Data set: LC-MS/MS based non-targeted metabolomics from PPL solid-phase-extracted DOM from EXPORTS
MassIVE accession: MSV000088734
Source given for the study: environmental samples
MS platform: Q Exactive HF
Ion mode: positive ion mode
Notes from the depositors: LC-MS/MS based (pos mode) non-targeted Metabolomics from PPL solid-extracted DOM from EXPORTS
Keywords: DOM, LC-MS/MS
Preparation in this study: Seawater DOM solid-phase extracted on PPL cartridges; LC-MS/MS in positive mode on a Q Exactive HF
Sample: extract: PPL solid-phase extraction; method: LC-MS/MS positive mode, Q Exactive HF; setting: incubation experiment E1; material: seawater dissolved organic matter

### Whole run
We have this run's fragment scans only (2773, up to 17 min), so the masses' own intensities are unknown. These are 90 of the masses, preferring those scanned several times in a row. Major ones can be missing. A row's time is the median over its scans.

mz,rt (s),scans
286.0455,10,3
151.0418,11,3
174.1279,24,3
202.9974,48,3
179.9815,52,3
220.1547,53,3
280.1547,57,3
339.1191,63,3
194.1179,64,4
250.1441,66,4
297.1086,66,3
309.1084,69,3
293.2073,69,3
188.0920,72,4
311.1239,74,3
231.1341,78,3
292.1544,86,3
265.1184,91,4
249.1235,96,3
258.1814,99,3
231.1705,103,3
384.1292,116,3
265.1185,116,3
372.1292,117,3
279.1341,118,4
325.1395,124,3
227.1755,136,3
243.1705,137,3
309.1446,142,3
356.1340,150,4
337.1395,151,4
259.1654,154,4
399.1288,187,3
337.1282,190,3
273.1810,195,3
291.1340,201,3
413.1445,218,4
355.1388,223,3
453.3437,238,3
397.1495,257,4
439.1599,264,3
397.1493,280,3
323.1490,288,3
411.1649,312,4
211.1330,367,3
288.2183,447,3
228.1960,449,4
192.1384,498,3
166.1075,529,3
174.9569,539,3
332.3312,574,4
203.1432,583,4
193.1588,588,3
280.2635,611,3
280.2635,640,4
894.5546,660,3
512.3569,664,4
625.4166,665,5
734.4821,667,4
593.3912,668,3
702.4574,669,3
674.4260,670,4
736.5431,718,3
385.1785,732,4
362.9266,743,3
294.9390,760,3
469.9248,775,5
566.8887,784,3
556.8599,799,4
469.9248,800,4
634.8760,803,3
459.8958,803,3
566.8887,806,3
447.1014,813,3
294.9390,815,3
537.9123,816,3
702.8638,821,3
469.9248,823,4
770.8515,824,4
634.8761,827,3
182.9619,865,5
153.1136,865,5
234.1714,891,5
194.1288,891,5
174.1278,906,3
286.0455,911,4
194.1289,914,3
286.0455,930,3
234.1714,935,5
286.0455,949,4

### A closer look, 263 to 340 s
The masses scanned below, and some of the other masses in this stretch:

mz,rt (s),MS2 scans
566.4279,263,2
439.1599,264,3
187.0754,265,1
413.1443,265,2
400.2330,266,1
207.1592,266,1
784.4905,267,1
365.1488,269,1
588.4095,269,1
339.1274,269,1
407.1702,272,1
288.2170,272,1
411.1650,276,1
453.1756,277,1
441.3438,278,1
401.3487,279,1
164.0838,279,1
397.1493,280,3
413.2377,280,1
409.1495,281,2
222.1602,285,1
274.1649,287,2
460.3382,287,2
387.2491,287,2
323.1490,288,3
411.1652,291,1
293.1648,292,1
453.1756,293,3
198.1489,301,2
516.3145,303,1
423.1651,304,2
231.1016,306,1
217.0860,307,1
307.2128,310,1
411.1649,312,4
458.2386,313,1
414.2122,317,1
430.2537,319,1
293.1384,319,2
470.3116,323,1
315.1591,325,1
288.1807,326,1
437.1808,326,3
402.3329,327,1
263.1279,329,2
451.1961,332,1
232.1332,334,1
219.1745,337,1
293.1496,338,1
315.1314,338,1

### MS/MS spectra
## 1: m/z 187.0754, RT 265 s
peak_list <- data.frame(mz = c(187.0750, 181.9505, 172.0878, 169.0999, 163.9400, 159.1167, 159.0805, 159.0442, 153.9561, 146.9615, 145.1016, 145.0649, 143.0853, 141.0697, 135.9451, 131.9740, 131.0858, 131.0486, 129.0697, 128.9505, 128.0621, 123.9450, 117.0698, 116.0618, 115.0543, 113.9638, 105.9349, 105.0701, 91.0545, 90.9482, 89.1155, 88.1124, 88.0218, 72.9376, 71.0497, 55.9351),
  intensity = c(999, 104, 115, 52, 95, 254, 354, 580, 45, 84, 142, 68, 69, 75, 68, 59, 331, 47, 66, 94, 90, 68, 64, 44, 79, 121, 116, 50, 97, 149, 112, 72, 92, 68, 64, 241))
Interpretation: The ion is C12H11O2+.

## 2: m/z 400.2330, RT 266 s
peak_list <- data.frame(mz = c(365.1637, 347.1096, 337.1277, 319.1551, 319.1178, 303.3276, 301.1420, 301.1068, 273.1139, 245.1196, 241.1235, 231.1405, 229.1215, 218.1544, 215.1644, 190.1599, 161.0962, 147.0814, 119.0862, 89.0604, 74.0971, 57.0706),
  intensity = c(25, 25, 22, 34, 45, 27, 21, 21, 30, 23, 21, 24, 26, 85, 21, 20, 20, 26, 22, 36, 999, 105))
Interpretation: Tentative composition C20H34NO7+. This ion alone may not settle the call.
Peak formulas, by exact mass:
  57.0706 C4H9+
  74.0971 C4H12N+
  218.1544 C14H20NO+

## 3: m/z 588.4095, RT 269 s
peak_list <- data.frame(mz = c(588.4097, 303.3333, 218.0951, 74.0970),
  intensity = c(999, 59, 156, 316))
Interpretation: Likely formula C30H55N5O5 ([M+Na]+, ion C30H55N5NaO5+). Likely class: Lactams. This ion alone may not settle the call.
Peak formulas, by exact mass:
  74.0970 C4H12N+
  588.4097 precursor

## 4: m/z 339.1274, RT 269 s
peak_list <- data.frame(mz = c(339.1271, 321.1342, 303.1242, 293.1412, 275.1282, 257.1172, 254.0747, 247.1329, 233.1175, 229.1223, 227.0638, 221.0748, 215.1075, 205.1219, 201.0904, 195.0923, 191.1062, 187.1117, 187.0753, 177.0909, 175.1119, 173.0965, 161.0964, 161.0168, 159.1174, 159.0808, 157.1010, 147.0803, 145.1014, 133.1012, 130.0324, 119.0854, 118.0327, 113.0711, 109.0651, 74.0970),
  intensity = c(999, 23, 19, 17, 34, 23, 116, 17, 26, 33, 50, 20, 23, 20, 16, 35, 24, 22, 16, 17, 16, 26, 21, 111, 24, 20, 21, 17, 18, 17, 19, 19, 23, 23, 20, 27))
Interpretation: Ranked ion formulas (unconfirmed): C18H19N4OS+, score 0.59. Top candidate: [M+H]+ of C18H18N4OS. Under C18H19N4OS+: peaks explained: 303.1242 C18H15N4O+, 293.1412 C17H17N4O+, 254.0747 C14H12N3S+, 227.0638 C13H11N2S+, 221.0748 C11H13N2OS+, 195.0923 C13H11N2+, 187.1117 C13H15O+, 175.1119 C12H15O+, 173.0965 C12H13O+, 161.0964 C11H13O+, 161.0168 C8H5N2S+, 159.1174 C12H15+, 159.0808 C11H11O+, 157.1010 C12H13+, 147.0803 C10H11O+, 145.1014 C11H13+, 133.1012 C10H13+, 130.0324 C5H8NOS+, 119.0854 C9H11+, 118.0327 C4H8NOS+, 113.0711 C5H9N2O+, 109.0651 C7H9O+, 74.0970 C4H12N+.

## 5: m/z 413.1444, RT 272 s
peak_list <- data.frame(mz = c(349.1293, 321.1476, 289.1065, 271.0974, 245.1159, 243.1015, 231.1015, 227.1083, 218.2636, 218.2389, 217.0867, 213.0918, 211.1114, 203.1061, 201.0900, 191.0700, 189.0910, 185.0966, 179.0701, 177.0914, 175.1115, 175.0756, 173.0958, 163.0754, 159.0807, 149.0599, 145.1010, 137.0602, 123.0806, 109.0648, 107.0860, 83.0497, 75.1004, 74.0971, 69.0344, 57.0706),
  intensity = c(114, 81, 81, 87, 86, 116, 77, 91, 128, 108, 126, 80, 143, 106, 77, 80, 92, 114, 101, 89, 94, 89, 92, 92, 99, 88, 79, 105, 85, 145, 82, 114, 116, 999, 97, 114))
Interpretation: Tentative composition C19H25O10+.

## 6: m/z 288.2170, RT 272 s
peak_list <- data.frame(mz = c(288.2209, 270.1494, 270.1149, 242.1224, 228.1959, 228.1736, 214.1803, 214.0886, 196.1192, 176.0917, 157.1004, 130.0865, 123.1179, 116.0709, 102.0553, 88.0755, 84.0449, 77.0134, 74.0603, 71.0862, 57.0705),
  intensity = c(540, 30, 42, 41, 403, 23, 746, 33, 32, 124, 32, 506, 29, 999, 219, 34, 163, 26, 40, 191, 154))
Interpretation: Losses from the precursor: C2H4O2 to 228.1959. Ranked ion formulas (unconfirmed): C15H30NO4+, score 0.85. Under C15H30NO4+: fragments: 228.1959 C13H26NO2+, 214.1803 C12H24NO2+, 176.0917 C7H14NO4+, 130.0865 C6H12NO2+, 116.0709 C5H10NO2+, 102.0553 C4H8NO2+, 84.0449 C4H6NO+, 74.0603 C3H8NO+, 71.0862 C5H11+, 57.0705 C4H9+. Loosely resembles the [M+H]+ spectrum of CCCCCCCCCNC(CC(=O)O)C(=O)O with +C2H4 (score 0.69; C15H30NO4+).

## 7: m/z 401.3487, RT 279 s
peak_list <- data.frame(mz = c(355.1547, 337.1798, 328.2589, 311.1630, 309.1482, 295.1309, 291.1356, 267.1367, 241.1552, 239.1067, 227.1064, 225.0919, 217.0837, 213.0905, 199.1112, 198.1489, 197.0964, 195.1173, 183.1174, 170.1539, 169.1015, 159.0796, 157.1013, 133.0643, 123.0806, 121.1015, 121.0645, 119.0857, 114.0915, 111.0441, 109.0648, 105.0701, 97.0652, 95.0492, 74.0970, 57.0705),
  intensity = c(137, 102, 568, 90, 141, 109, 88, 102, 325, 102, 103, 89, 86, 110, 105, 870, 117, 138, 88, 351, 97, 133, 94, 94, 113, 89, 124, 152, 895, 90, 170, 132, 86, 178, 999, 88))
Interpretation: By mass alone: 169.1015 C13H13+, 157.1013 C12H13+, 123.0806 C8H11O+, 121.1015 C9H13+, 119.0857 C9H11+, 114.0915 C6H12NO+, 111.0441 C6H7O2+, 109.0648 C7H9O+, 105.0701 C8H9+, 97.0652 C6H9O+, 95.0492 C6H7O+, 74.0970 C4H12N+, 57.0705 C4H9+.

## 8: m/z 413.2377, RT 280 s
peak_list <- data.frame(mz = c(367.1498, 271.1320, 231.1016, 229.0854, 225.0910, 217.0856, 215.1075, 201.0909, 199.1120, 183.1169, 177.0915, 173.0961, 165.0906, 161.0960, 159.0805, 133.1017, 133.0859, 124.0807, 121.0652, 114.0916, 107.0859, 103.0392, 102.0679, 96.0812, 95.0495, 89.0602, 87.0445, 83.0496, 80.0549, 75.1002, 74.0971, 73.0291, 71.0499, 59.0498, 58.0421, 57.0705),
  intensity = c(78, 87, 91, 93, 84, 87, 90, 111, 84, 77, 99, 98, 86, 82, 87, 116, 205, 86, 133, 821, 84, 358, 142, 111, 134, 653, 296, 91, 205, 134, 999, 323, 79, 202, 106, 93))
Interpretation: By mass alone: 159.0805 C11H11O+, 133.1017 C10H13+, 133.0859 C6H13O3+, 121.0652 C8H9O+, 114.0916 C6H12NO+, 107.0859 C8H11+, 103.0392 C4H7O3+, 96.0812 C6H10N+, 95.0495 C6H7O+, 89.0602 C4H9O2+, 87.0445 C4H7O2+, 83.0496 C5H7O+, 74.0971 C4H12N+, 73.0291 C3H5O2+, 71.0499 C4H7O+, 59.0498 C3H7O+, 57.0705 C4H9+. Often a marker: 133.0859 (polyethylene glycol unit), 89.0602 (polyethylene glycol unit); isomers are possible.

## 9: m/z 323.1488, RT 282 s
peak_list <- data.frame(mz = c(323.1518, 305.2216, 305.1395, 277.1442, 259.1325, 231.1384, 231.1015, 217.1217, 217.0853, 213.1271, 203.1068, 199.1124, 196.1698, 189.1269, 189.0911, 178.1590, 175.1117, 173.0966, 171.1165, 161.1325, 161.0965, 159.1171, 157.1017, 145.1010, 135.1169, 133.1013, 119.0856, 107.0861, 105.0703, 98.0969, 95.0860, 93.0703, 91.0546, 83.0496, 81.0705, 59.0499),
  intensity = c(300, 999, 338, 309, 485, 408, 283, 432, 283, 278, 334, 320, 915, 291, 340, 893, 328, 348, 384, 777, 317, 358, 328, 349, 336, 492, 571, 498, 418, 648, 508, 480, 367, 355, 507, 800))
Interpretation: Likely formula C17H22O6 ([M+H]+, ion C17H23O6+).
Peak formulas, by exact mass:
  59.0499 C3H7O+
  81.0705 C6H9+
  83.0496 C5H7O+
  91.0546 C7H7+
  93.0703 C7H9+
  95.0860 C7H11+
  105.0703 C8H9+
  107.0861 C8H11+
  119.0856 C9H11+
  133.1013 C10H13+
  135.1169 C10H15+
  145.1010 C11H13+
  157.1017 C12H13+
  159.1171 C12H15+
  161.0965 C11H13O+
  161.1325 C12H17+
  171.1165 C13H15+
  173.0966 C12H13O+
  175.1117 C12H15O+
  189.0911 C12H13O2+
  199.1124 C14H15O+
  203.1068 C13H15O2+
  213.1271 C15H17O+
  231.1015 C14H15O3+ (loss of C3H8O3)
  231.1384 C15H19O2+ (loss of C2H4O4)
  277.1442 C16H21O4+ (loss of CH2O2)
  305.1395 C17H21O5+ (loss of H2O)
  323.1518 precursor

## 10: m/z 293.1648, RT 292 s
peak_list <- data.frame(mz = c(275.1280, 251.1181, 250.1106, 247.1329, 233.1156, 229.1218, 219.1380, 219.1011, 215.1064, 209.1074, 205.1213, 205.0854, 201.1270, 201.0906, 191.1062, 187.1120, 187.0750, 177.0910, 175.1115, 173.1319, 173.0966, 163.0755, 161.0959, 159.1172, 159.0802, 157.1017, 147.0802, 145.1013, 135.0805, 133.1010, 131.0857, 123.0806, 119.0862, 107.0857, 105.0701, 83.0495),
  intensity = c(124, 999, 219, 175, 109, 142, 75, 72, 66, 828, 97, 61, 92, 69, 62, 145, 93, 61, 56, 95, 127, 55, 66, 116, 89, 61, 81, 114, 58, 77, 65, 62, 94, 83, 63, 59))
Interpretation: Tentative composition C19H21N2O+.
Peak formulas, by exact mass:
  83.0495 C5H7O+
  105.0701 C8H9+
  107.0857 C8H11+
  119.0862 C9H11+
  123.0806 C8H11O+
  131.0857 C10H11+
  133.1010 C10H13+
  135.0805 C9H11O+
  145.1013 C11H13+
  147.0802 C10H11O+
  157.1017 C12H13+
  159.0802 C11H11O+
  159.1172 C12H15+
  161.0959 C11H13O+
  173.0966 C12H13O+
  175.1115 C12H15O+
  187.1120 C13H15O+
  209.1074 C14H13N2+ (loss of C5H8O)
  250.1106 C16H14N2O+•
  251.1181 C16H15N2O+ (loss of C3H6)

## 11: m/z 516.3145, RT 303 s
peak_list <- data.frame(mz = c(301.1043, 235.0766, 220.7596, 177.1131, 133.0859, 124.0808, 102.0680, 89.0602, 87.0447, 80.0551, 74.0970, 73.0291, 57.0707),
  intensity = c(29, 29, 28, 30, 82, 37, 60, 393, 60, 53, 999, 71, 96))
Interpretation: Ranked ion formulas (unconfirmed): C24H47NNaO9+, score 0.60; C30H46NO4S+, score 0.28. Top candidate: [M+Na]+ of C24H47NO9. Under C24H47NNaO9+: assigned product ions: 133.0859 C6H13O3+, 89.0602 C4H9O2+, 87.0447 C4H7O2+, 74.0970 C4H12N+, 73.0291 C3H5O2+, 57.0707 C4H9+.

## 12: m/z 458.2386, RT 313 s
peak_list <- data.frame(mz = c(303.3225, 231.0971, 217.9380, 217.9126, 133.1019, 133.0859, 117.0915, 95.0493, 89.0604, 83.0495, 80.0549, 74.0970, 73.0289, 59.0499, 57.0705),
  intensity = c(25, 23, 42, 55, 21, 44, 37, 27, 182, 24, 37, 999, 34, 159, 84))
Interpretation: Tentative composition C22H36NO9+. This ion alone may not settle the call.
Peak formulas, by exact mass:
  57.0705 C4H9+
  59.0499 C3H7O+
  74.0970 C4H12N+
  89.0604 C4H9O2+
  133.0859 C6H13O3+

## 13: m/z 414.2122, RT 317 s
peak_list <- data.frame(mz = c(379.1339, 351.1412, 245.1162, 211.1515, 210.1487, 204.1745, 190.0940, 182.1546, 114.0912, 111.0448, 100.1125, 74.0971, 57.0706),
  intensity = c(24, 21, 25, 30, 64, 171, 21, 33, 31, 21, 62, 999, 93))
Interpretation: By mass alone: 100.1125 C6H14N+, 74.0971 C4H12N+.

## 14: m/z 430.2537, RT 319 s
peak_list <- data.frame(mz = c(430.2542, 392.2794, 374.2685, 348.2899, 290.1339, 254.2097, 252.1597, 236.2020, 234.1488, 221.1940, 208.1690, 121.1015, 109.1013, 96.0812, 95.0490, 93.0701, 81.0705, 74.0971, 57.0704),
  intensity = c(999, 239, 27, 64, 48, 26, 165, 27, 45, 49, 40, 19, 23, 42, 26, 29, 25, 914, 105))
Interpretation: By mass alone: 74.0971 C4H12N+, 57.0704 C4H9+.

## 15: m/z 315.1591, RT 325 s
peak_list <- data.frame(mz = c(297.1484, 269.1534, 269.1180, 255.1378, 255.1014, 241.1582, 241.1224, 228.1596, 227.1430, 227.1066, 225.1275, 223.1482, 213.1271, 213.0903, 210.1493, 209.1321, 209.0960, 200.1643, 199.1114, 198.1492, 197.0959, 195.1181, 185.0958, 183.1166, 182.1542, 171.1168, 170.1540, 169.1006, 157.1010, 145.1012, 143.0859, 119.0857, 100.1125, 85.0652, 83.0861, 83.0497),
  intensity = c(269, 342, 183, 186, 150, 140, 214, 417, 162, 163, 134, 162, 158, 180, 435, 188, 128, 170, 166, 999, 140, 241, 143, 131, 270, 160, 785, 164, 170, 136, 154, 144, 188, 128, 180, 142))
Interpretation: Tentative composition C19H23O4+.

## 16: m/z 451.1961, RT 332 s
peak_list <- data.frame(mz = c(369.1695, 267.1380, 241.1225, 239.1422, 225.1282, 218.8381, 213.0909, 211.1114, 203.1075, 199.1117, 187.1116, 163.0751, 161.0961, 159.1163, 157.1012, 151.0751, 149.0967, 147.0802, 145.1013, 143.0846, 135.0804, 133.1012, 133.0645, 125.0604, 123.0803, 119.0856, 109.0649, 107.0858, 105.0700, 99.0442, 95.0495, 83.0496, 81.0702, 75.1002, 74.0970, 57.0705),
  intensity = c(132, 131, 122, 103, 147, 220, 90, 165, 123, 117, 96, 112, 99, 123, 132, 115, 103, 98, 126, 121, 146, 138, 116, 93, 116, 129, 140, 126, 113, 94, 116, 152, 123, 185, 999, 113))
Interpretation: Tentative composition C23H31O9+. This ion alone may not settle the call.
Peak formulas, by exact mass:
  57.0705 C4H9+
  81.0702 C6H9+
  83.0496 C5H7O+
  95.0495 C6H7O+
  99.0442 C5H7O2+
  105.0700 C8H9+
  107.0858 C8H11+
  109.0649 C7H9O+
  119.0856 C9H11+
  123.0803 C8H11O+
  125.0604 C7H9O2+
  133.0645 C9H9O+
  133.1012 C10H13+
  135.0804 C9H11O+
  145.1013 C11H13+
  147.0802 C10H11O+
  149.0967 C10H13O+
  151.0751 C9H11O2+
  157.1012 C12H13+
  161.0961 C11H13O+
  163.0751 C10H11O2+
  187.1116 C13H15O+
  199.1117 C14H15O+
  203.1075 C13H15O2+
  211.1114 C15H15O+
  213.0909 C14H13O2+
  225.1282 C16H17O+
  241.1225 C16H17O2+
  267.1380 C18H19O2+

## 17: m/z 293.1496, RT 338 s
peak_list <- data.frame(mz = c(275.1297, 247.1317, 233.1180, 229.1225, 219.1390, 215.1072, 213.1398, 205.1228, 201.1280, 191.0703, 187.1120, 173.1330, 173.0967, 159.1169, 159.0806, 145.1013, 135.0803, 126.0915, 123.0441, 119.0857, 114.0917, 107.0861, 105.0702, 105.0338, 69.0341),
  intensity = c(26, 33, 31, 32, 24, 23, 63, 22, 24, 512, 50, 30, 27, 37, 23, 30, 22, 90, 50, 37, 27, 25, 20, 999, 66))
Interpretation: Tentative composition C15H21N2O4+. This ion alone may not settle the call.
Peak formulas, by exact mass:
  69.0341 C4H5O+
  105.0338 C7H5O+
  123.0441 C7H7O2+
  126.0915 C7H12NO+
  187.1120 C13H15O+
  191.0703 C11H11O3+
  213.1398 C14H17N2+ (loss of CH4O4)

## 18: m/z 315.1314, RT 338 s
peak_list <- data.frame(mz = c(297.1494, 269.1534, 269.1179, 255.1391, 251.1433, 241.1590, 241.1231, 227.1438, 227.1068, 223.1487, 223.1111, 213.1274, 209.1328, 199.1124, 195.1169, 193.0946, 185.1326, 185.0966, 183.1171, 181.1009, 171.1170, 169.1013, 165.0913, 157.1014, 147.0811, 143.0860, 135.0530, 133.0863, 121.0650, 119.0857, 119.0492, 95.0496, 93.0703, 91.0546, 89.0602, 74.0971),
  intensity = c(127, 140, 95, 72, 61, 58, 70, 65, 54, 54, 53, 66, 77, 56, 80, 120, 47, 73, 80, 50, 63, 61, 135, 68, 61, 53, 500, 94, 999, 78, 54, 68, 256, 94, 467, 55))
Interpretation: By mass alone: 157.1014 C12H13+, 143.0860 C11H11+, 133.0863 C6H13O3+, 121.0650 C8H9O+, 119.0857 C9H11+, 119.0492 C8H7O+, 95.0496 C6H7O+, 93.0703 C7H9+, 91.0546 C7H7+, 89.0602 C4H9O2+, 74.0971 C4H12N+. Often a marker: 89.0602 (polyethylene glycol unit); isomers are possible.

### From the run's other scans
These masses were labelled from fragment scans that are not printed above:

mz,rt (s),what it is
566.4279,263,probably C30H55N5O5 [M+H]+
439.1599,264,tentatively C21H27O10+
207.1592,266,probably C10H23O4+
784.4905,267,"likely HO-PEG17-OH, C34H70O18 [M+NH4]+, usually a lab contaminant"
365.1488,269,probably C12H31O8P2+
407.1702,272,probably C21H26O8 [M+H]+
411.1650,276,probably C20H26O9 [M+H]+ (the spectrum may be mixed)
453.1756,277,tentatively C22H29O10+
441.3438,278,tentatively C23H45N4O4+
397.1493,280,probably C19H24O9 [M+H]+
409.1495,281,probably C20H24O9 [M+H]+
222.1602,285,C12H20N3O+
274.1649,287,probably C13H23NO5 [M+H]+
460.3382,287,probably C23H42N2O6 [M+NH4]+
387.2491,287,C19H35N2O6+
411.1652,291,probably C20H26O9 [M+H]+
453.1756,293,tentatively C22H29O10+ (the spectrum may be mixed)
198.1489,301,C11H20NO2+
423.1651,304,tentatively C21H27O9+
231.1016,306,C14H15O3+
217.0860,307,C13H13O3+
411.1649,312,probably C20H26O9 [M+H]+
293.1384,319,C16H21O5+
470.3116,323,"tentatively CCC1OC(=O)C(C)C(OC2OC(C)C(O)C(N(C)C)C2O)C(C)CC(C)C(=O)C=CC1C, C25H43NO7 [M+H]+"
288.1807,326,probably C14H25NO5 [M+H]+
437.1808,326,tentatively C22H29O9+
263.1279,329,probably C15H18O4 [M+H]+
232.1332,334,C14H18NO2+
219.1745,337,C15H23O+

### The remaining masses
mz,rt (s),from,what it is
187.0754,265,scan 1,probably C12H11O2+
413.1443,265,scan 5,tentatively C19H25O10+
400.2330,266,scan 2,tentatively C20H34NO7+
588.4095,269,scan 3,probably C30H55N5O5 [M+Na]+
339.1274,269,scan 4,no label
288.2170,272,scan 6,no label
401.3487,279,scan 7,no label
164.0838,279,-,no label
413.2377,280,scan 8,no label
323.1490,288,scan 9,probably C17H22O6 [M+H]+
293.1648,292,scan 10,tentatively C19H21N2O+
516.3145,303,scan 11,no label
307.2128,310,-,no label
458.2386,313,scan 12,tentatively C22H36NO9+
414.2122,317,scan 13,no label
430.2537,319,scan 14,no label
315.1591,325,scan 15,tentatively C19H23O4+
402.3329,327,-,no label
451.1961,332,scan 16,tentatively C23H31O9+
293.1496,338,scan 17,tentatively C15H21N2O4+
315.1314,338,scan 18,no label